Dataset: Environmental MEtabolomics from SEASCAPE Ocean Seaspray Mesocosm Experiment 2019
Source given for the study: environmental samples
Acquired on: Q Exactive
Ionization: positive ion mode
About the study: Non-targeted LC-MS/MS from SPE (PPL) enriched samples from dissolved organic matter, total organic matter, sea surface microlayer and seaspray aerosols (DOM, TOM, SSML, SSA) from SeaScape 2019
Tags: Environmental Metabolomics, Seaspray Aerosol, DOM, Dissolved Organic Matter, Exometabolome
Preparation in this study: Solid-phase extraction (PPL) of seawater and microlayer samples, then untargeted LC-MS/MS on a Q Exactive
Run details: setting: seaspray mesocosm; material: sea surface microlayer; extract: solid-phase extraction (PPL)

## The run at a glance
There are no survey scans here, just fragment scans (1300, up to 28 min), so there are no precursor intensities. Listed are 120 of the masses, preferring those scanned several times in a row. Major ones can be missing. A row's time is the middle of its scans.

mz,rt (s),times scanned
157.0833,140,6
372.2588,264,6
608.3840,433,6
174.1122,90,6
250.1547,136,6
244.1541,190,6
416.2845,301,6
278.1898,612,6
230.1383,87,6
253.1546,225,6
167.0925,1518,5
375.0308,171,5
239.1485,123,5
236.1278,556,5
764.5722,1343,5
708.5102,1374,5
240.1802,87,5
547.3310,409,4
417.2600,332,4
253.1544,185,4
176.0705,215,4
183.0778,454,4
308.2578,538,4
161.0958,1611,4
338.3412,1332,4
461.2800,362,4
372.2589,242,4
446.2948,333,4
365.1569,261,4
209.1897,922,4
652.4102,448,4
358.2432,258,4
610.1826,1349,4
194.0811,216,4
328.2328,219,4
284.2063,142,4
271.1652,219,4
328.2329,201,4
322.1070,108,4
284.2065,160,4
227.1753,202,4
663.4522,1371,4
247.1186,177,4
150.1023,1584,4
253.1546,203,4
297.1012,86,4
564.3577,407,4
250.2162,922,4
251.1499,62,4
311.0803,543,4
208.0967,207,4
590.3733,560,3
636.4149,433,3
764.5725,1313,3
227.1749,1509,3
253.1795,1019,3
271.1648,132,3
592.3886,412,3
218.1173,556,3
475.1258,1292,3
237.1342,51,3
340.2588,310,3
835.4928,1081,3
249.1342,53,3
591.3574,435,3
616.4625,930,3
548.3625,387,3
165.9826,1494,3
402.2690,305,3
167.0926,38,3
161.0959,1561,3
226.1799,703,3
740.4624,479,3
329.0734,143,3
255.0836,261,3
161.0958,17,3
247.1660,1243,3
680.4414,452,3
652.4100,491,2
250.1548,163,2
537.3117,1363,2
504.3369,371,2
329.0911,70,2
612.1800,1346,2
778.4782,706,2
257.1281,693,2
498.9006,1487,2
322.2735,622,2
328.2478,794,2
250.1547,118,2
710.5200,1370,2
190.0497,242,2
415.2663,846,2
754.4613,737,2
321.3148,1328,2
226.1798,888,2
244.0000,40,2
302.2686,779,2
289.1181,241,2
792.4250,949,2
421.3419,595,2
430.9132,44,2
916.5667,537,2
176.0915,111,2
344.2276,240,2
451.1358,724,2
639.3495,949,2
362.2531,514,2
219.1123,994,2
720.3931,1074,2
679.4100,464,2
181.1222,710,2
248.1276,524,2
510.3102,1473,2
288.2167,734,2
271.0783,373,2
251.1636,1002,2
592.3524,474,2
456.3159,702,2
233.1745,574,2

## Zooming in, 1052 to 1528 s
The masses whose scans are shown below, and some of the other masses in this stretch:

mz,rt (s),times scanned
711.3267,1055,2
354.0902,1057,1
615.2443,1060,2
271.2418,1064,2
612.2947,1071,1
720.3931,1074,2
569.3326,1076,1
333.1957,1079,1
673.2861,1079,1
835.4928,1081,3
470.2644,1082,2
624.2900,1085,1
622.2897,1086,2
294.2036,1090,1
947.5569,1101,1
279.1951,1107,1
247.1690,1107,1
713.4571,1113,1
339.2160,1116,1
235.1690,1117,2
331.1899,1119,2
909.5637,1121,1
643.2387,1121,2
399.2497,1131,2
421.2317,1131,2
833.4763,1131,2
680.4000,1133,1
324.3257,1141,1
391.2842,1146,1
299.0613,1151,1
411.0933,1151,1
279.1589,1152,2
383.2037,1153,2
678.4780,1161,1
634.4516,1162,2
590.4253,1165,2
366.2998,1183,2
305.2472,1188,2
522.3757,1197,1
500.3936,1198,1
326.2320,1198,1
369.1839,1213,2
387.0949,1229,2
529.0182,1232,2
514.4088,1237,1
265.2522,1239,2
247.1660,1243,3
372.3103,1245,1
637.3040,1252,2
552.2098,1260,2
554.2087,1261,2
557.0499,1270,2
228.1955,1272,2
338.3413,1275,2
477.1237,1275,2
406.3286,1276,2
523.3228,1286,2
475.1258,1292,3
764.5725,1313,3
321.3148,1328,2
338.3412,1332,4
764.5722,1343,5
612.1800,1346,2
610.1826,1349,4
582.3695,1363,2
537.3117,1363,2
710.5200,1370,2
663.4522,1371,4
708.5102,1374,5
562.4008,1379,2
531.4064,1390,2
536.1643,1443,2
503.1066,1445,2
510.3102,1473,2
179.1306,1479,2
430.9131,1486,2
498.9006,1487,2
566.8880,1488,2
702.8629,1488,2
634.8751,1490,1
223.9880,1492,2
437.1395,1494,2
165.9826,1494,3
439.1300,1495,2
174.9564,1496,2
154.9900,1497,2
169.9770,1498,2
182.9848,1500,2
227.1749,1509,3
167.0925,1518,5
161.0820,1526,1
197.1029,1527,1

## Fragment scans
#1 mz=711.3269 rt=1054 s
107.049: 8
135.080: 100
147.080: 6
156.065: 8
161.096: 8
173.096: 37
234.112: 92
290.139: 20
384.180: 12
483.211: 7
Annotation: Tentative composition C41H47N2O9+. Estimated probability 0.71.
Fragment ions:
  107.049: C7H7O+
  135.080: C9H11O+
  147.080: C10H11O+
  156.065: C7H10NO3+
  161.096: C11H13O+
  173.096: C12H13O+
  234.112: C13H16NO3+
  290.139: C16H20NO4+
  384.180: C22H26NO5+
  483.211: C26H31N2O7+

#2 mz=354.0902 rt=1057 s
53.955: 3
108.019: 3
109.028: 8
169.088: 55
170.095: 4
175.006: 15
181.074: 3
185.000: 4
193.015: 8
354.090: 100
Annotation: C18H16N3O3S+; most likely C18H15N3O3S as [M+H]+. No structure assigned. Estimated probability 0.89.
Fragment ions:
  108.019: C4H2N3O+
  109.028: C6H5O2+
  169.088: C12H11N+•
  170.095: C12H12N+
  185.000: C6H5N2O3S+
  354.090: C18H16N3O3S+ precursor
Structure candidates for C18H15N3O3S [M+H]+, most likely first:
  3-[(4-anilinophenyl)diazenyl]benzene-1-sulfonic acid, O=S(=O)(O)c1cccc(N=Nc2ccc(Nc3ccccc3)cc2)c1, p=0.34
  4-[(4-anilinophenyl)diazenyl]benzenesulfonic acid, O=S(=O)(O)c1ccc(N=Nc2ccc(Nc3ccccc3)cc2)cc1, p=0.34
  other, p=0.32

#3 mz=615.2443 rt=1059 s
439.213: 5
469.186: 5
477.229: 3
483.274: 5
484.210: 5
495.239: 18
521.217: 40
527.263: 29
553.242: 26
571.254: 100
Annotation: C33H35N4O8+; most likely C33H34N4O8 as [M+H]+. No structure assigned. Estimated probability 0.95. Likely class: Tetrapyrroles and derivatives.
Fragment ions:
  469.186: C27H25N4O4+
  483.274: C30H35N4O2+
  484.210: C30H30NO5+
  495.239: C32H33NO4+•
  527.263: C31H35N4O4+
  553.242: C32H33N4O5+
  571.254: C32H35N4O6+

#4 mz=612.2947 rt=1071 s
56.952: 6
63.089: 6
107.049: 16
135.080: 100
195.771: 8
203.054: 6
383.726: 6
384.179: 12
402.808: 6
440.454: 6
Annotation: Tentative composition C37H42NO7+. Estimated probability 0.76.
Fragment ions:
  107.049: C7H7O+
  135.080: C9H11O+
  203.054: C8H11O6+
  384.179: C22H26NO5+
Structure candidates for C37H41NO7 [M+H]+, most likely first:
  CCOC(=O)c1ccc(OCCN(CCc2ccccc2OCc2ccc(OCC)cc2)Cc2ccc(C(=O)OC)cc2)cc1, p=0.13
  other, p=0.87

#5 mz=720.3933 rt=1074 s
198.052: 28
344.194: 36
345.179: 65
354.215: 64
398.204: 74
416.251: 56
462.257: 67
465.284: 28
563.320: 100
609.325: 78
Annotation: C37H55N5NaO8+; most likely C37H55N5O8 as [M+Na]+. No structure assigned. Estimated probability 0.92.
Fragment ions:
  198.052: C10H9NNaO2+
  344.194: C17H27N3NaO3+
  345.179: C17H23N5O3+•
  354.215: C19H29N3NaO2+
  398.204: C20H29N3NaO4+
  416.251: C21H35N3NaO4+
  563.320: C32H43N4O5+

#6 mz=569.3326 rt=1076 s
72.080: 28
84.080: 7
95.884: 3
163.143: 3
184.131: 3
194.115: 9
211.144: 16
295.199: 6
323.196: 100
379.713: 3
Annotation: Formula candidates: C31H45N4O6+, score 0.11. Low-mass fragments fit 72.080 C4H10N+.

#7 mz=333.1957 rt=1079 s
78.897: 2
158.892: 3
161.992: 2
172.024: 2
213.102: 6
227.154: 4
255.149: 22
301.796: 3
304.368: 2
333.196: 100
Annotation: Tentative composition C22H25N2O+. Estimated probability 0.70.
Fragment ions:
  213.102: C13H13N2O+
  227.154: C15H19N2+
  255.149: C16H19N2O+
  333.196: C22H25N2O+ precursor
Structure candidates for C22H24N2O [M+H]+, most likely first:
  Cc1[nH]nc2c1C(c1ccccc1)C1=C(C2)CC2(CCCC2)CC1=O, p=0.14
  other, p=0.86

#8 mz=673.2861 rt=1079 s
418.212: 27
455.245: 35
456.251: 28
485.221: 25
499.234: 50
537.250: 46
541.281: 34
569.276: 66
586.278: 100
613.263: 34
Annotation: C36H41N4O9+; most likely C36H40N4O9 as [M+H]+. No structure assigned. Estimated probability 0.74.
Fragment ions:
  418.212: C25H28N3O3+
  455.245: C30H33NO3+•
  456.251: C30H34NO3+
  485.221: C33H29N2O2+
  499.234: C31H33NO5+•
  537.250: C34H35NO5+•
  541.281: C34H39NO5+•
  586.278: C35H40NO7+
  613.263: C34H37N4O7+

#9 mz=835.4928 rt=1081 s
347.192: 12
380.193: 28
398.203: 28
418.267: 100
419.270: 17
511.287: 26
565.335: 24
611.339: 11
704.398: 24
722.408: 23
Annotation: C43H68N6NaO9+; most likely C43H68N6O9 as [M+Na]+. No structure assigned. Estimated probability 0.93.
Fragment ions:
  380.193: C20H27N3NaO3+
  418.267: C21H37N3NaO4+
  704.398: C37H55N5NaO7+

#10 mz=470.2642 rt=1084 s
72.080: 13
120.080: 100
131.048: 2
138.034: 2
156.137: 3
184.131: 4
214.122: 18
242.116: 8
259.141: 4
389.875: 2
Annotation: Tentative composition C26H36N3O5+. Estimated probability 0.69.
Fragment ions:
  72.080: C4H10N+
  120.080: C8H10N+
  214.122: C14H16NO+
  242.116: C15H16NO2+

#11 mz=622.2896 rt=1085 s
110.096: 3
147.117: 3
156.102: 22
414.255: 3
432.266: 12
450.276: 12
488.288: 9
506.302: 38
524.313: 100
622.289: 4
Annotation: Losses from the precursor: H3PO4 to 524.313. Low-mass fragments fit 156.102 C8H14NO2+.

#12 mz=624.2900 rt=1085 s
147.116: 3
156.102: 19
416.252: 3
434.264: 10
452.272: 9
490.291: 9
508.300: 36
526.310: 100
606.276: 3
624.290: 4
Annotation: Formula candidates: C29H48NNaO10P+, score 0.26. Low-mass fragments fit 156.102 C8H14NO2+.

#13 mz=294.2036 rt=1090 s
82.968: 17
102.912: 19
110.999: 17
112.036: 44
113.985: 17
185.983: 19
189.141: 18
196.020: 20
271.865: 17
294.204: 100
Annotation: Composition C15H29NNaO3+; not identified further. This scan alone may not settle the call.

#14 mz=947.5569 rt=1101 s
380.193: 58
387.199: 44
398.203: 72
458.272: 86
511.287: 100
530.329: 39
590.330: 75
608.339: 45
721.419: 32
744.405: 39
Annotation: Tentative composition C48H76N8NaO10+. Estimated probability 0.51.
Fragment ions:
  380.193: C20H27N3NaO3+
  398.203: C20H29N3NaO4+

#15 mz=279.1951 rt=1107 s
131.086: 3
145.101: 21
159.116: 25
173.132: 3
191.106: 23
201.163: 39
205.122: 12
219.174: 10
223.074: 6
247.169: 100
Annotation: Composition C17H27O3+; not identified further. Estimated probability 1.00.
Fragment ions:
  145.101: C11H13+
  159.116: C12H15+
  191.106: C12H15O2+
  201.163: C15H21+
  205.122: C13H17O2+
  219.174: C15H23O+
  247.169: C16H23O2+

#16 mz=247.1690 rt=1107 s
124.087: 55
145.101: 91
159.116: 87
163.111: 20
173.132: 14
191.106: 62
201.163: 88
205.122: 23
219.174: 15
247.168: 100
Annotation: Composition C16H23O2+; not identified further. Estimated probability 1.00.
Fragment ions:
  145.101: C11H13+
  159.116: C12H15+
  163.111: C11H15O+
  173.132: C13H17+
  191.106: C12H15O2+
  201.163: C15H21+
  205.122: C13H17O2+
  219.174: C15H23O+
  247.168: C16H23O2+ precursor

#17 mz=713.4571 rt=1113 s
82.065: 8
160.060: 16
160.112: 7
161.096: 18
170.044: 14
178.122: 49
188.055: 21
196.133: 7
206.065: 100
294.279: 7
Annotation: Tentative composition C37H65N2O11+. Estimated probability 0.79.
Fragment ions:
  82.065: C5H8N+
  160.060: C6H10NO4+
  160.112: C11H14N+
  161.096: C11H13O+
  170.044: C7H8NO4+
  178.122: C11H16NO+
  188.055: C7H10NO5+
  196.133: C11H18NO2+
  206.065: C7H12NO6+
  294.279: C19H36NO+

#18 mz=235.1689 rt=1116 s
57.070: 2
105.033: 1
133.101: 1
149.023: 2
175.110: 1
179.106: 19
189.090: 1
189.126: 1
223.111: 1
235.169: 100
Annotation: Likely 3,5-Ditert-butyl-4-hydroxybenzaldehyde, CC(C)(C)c1cc(C=O)cc(C(C)(C)C)c1O (C15H22O2, [M+H]+). Estimated probability 0.84.
Fragment ions:
  57.070: C4H9+ (*C(C)(C)C)
  105.033: C7H5O+ benzoyl
  179.106: C11H15O2+ (*c1cc(C=O)cc(C(C)(C)C)c1O)
  189.126: C13H17O+
  235.169: C15H23O2+ precursor
Structure candidates for C15H22O2 [M+H]+, most likely first:
  3,5-Ditert-butyl-4-hydroxybenzaldehyde, CC(C)(C)c1cc(C=O)cc(C(C)(C)C)c1O, p=0.84
  3,5-Di-tert-butylsalicylaldehyde, CC(C)(C)c1cc(C=O)c(O)c(C(C)(C)C)c1, p=0.06
  other, p=0.10

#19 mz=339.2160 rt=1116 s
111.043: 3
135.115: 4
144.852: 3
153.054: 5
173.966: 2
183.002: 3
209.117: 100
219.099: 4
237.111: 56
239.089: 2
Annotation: C19H31O5+; most likely C19H30O5 as [M+H]+. No structure assigned. Estimated probability 0.93.
Fragment ions:
  153.054: C8H9O3+
  209.117: C12H17O3+
  237.111: C13H17O4+

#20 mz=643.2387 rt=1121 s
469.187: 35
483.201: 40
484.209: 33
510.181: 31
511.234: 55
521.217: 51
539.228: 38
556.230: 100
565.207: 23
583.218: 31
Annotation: C34H35N4O9+; most likely C34H34N4O9 as [M+H]+. No structure assigned. Estimated probability 0.81.
Fragment ions:
  483.201: C28H27N4O4+
  484.209: C30H30NO5+
  511.234: C32H33NO5+•
  539.228: C31H31N4O5+
  556.230: C33H34NO7+
  565.207: C32H29N4O6+

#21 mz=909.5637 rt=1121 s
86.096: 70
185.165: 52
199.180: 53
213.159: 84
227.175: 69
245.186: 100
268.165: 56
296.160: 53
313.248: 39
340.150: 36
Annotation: Low-mass fragments fit 86.096 C5H12N+.

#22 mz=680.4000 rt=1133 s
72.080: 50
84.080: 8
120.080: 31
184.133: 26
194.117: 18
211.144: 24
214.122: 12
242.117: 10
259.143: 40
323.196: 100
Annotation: Tentative composition C36H58NO11+. Another ion of the same compound would help confirm this.

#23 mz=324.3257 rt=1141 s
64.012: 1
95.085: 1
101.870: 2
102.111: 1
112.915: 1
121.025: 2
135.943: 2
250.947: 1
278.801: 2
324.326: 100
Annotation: Composition C21H42NO+; not identified further. This scan alone may not settle the call.

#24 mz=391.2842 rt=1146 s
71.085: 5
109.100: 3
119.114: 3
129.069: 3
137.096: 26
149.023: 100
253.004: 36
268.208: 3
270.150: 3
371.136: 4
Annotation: [M+H]+ of C24H38O4; a weak lead is Dioctyl Phthalate, CCCCCCCCOC(=O)c1ccccc1C(=O)OCCCCCCCC or something close to it. Estimated probability 0.60.
Fragment ions:
  71.085: C5H11+
  137.096: C9H13O+
  149.023: C8H5O3+
Structure candidates for C24H38O4 [M+H]+, most likely first:
  Dioctyl Phthalate, CCCCCCCCOC(=O)c1ccccc1C(=O)OCCCCCCCC, p=0.07
  2-hexadecoxycarbonylbenzoic acid, CCCCCCCCCCCCCCCCOC(=O)c1ccccc1C(=O)O, p=0.03
  other, p=0.90

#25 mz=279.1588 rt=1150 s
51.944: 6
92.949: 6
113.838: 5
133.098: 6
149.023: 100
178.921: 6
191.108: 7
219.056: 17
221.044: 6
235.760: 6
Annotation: C16H23O4+; most likely C16H22O4 as [M+H]+. No structure assigned. Estimated probability 0.86.
Fragment ions:
  149.023: C8H5O3+
Structure candidates for C16H22O4 [M+H]+, most likely first:
  Dibutyl phthalate, CCCCOC(=O)c1ccccc1C(=O)OCCCC, p=0.22
  Diisobutyl phthalate, CC(C)COC(=O)c1ccccc1C(=O)OCC(C)C, p=0.05
  Octyl hydrogen phthalate, CCCCCCCCOC(=O)c1ccccc1C(=O)O, p=0.04
  other, p=0.69

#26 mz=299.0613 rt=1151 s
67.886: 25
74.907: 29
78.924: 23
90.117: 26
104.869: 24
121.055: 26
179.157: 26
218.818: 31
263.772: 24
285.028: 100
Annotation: Reads as inorganic or metal-containing ion. Estimated probability 0.65.

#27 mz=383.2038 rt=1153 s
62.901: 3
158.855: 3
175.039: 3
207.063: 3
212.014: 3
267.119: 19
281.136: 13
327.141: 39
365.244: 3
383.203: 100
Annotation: Likely Tributyl citrate, CCCCOC(=O)CC(O)(CC(=O)OCCCC)C(=O)OCCCC (C18H32O7, [M+Na]+). Estimated probability 0.85.
Fragment ions:
  175.039: C10H7O3+
  267.119: C12H20NaO5+
  281.136: C13H22NaO5+
  327.141: C14H24NaO7+
  383.203: C18H32NaO7+ precursor
Structure candidates for C18H32O7 [M+Na]+, most likely first:
  Tributyl citrate, CCCCOC(=O)CC(O)(CC(=O)OCCCC)C(=O)OCCCC, p=0.85
  tris(2-methylpropyl) 2-hydroxypropane-1,2,3-tricarboxylate, CC(C)COC(=O)CC(O)(CC(=O)OCC(C)C)C(=O)OCC(C)C, p=0.06
  other, p=0.09

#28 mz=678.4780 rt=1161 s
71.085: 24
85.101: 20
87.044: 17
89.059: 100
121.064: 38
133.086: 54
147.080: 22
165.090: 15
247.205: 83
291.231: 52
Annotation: C35H68NO11+; most likely C35H64O11 as [M+NH4]+. No structure assigned. Estimated probability 0.96.
Fragment ions:
  71.085: C5H11+
  85.101: C6H13+
  87.044: C4H7O2+
  89.059: C4H9O2+
  121.064: C8H9O+
  133.086: C6H13O3+
  147.080: C10H11O+
  165.090: C10H13O2+
  247.205: C17H27O+
  291.231: C19H31O2+
Structure candidates for C35H64O11 [M+NH4]+, most likely first:
  CCCCCCCCCc1ccc(OCCOCCOCCOCCOCCOCCOCCOCCOCCOCCO)cc1, p=0.29
  CCCCCCC(C)(C)c1ccc(OCCOCCOCCOCCOCCOCCOCCOCCOCCOCCO)cc1, p=0.14
  CC(C)C(C)CC(C)(C)c1ccc(OCCOCCOCCOCCOCCOCCOCCOCCOCCOCCO)cc1, p=0.06
  CC(C)CCCCCCc1ccc(OCCOCCOCCOCCOCCOCCOCCOCCOCCOCCO)cc1, p=0.03
  other, p=0.48

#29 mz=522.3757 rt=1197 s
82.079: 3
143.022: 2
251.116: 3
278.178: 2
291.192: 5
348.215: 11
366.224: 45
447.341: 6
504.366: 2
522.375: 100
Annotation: Tentative composition C28H53NNaO6+. Estimated probability 0.61.
Fragment ions:
  291.192: C16H28NaO3+
  366.224: C18H33NNaO5+
  522.375: C28H53NNaO6+ precursor

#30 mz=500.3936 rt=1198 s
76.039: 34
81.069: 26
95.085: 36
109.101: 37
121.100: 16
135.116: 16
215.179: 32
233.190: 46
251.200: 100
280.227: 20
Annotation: Tentative composition C28H54NO6+. Estimated probability 0.61.
Fragment ions:
  76.039: C2H6NO2+
  81.069: C6H9+
  95.085: C7H11+
  109.101: C8H13+
  121.100: C9H13+
  135.116: C10H15+
  215.179: C16H23+
  233.190: C16H25O+
  251.200: C16H27O2+
  280.227: C17H30NO2+

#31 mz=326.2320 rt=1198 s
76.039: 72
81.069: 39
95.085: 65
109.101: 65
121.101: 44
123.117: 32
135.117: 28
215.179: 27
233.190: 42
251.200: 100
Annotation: A weak lead: FA 16:2;O amide of glycine, C18H31NO4, [M+H]+. Estimated probability 0.70.
Fragment ions:
  76.039: C2H6NO2+
  81.069: C6H9+
  95.085: C7H11+
  109.101: C8H13+
  121.101: C9H13+
  123.117: C9H15+
  135.117: C10H15+
  215.179: C16H23+
  233.190: C16H25O+
  251.200: C16H27O2+

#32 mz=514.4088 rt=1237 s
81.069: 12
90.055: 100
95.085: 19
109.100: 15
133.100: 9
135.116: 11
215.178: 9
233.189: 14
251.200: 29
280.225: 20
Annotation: Formula candidates: C29H56NO6+, score 0.77. Under C29H56NO6+: assigned product ions: 280.225 C17H30NO2+, 251.200 C16H27O2+, 233.189 C16H25O+, 215.178 C16H23+, 135.116 C10H15+, 133.100 C10H13+, 109.100 C8H13+, 95.085 C7H11+, 81.069 C6H9+.

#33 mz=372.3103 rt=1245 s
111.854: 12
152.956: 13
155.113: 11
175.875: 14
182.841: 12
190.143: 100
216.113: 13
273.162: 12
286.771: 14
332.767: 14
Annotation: Composition C21H42NO4+; not identified further.

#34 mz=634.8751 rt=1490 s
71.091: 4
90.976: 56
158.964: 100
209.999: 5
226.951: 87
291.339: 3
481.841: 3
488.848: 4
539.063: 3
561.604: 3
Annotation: Reads as salt cluster ion. Estimated probability 0.80.

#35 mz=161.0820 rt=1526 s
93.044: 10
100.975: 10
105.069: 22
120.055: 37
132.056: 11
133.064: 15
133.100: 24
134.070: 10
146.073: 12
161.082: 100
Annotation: Tentative composition C8H9N4+.

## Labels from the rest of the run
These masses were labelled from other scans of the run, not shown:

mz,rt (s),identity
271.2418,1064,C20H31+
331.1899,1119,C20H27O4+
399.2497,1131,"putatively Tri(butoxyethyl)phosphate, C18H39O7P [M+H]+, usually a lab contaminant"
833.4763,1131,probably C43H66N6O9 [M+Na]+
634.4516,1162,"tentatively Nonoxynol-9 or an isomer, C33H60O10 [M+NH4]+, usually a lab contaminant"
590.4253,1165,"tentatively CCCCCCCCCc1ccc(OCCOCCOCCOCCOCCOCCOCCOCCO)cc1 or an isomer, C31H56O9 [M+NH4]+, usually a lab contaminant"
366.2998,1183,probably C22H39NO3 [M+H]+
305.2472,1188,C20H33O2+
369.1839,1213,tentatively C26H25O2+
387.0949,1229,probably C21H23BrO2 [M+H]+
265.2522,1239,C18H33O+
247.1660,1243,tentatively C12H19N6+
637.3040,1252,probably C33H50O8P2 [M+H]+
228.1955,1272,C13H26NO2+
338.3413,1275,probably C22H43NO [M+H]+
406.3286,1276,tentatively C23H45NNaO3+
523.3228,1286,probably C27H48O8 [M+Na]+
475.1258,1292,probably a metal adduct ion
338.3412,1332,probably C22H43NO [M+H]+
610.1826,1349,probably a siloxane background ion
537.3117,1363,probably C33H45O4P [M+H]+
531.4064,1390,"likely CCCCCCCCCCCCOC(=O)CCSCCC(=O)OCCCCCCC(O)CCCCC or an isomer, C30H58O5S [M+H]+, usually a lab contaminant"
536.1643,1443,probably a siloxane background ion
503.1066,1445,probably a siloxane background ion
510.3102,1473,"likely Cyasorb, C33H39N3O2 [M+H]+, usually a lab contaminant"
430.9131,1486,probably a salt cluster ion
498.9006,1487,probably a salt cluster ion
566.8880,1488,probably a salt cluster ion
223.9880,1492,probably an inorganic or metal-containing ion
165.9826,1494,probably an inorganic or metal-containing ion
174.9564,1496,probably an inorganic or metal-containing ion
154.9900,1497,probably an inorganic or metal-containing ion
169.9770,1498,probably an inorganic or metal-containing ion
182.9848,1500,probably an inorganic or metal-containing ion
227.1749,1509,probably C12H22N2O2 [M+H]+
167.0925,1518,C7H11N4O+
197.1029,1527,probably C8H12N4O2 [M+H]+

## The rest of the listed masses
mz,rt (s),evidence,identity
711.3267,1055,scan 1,tentatively C41H47N2O9+
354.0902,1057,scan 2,probably C18H15N3O3S [M+H]+
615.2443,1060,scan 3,probably C33H34N4O8 [M+H]+
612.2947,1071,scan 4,tentatively C37H42NO7+
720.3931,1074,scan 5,probably C37H55N5O8 [M+Na]+
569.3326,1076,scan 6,not assigned
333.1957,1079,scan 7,tentatively C22H25N2O+
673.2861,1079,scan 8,probably C36H40N4O9 [M+H]+
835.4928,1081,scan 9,probably C43H68N6O9 [M+Na]+
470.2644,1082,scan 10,tentatively C26H36N3O5+
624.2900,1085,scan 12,not assigned
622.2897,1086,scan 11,not assigned
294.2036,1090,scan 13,probably C15H29NNaO3+
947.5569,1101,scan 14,tentatively C48H76N8NaO10+
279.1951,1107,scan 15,C17H27O3+
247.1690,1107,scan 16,C16H23O2+
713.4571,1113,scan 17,tentatively C37H65N2O11+
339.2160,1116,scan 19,probably C19H30O5 [M+H]+
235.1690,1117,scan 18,"likely 3,5-Ditert-butyl-4-hydroxybenzaldehyde, C15H22O2 [M+H]+, usually a lab contaminant"
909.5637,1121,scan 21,not assigned
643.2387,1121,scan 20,probably C34H34N4O9 [M+H]+
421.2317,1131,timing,"probably [M+Na]+ of the molecule that gives 399.2497 (putatively Tri(butoxyethyl)phosphate), usually a lab contaminant"
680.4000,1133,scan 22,tentatively C36H58NO11+
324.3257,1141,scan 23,probably C21H42NO+
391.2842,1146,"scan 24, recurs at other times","tentatively Dioctyl Phthalate or an isomer, C24H38O4 [M+H]+, usually a lab contaminant (perhaps background, or a peak's tail)"
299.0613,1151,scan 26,probably an inorganic or metal-containing ion
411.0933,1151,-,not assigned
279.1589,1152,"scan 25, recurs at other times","probably C16H22O4 [M+H]+ (perhaps background, or a peak's tail)"
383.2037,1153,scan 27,"likely Tributyl citrate, C18H32O7 [M+Na]+, usually a lab contaminant"
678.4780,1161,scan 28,probably C35H64O11 [M+NH4]+
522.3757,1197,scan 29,tentatively C28H53NNaO6+
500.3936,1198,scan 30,tentatively C28H54NO6+
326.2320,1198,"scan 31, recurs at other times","tentatively FA 16:2;O amide of glycine, C18H31NO4 [M+H]+ (perhaps background, or a peak's tail)"
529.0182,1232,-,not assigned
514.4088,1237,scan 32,not assigned
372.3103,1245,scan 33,probably C21H42NO4+
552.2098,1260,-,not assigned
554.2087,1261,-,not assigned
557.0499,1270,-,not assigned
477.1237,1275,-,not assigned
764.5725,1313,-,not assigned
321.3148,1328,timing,probably [M+H-NH3]+ of the molecule that gives 338.3412 (C22H43NO)
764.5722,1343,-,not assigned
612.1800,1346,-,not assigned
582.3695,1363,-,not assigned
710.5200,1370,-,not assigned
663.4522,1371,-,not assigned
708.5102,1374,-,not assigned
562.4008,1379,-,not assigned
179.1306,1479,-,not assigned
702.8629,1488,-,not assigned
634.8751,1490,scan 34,probably a salt cluster ion
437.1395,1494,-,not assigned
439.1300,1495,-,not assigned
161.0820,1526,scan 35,tentatively C8H9N4+

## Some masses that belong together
- At 1131 s, 2 masses probably come from one molecule, putatively Tri(butoxyethyl)phosphate (C18H39O7P), usually a lab contaminant: 399.2497 [M+H]+ and 421.2317 [M+Na]+.
- At 1332 s, 2 masses probably come from one molecule, C22H43NO: 338.3412 [M+H]+ and 321.3148 [M+H-NH3]+.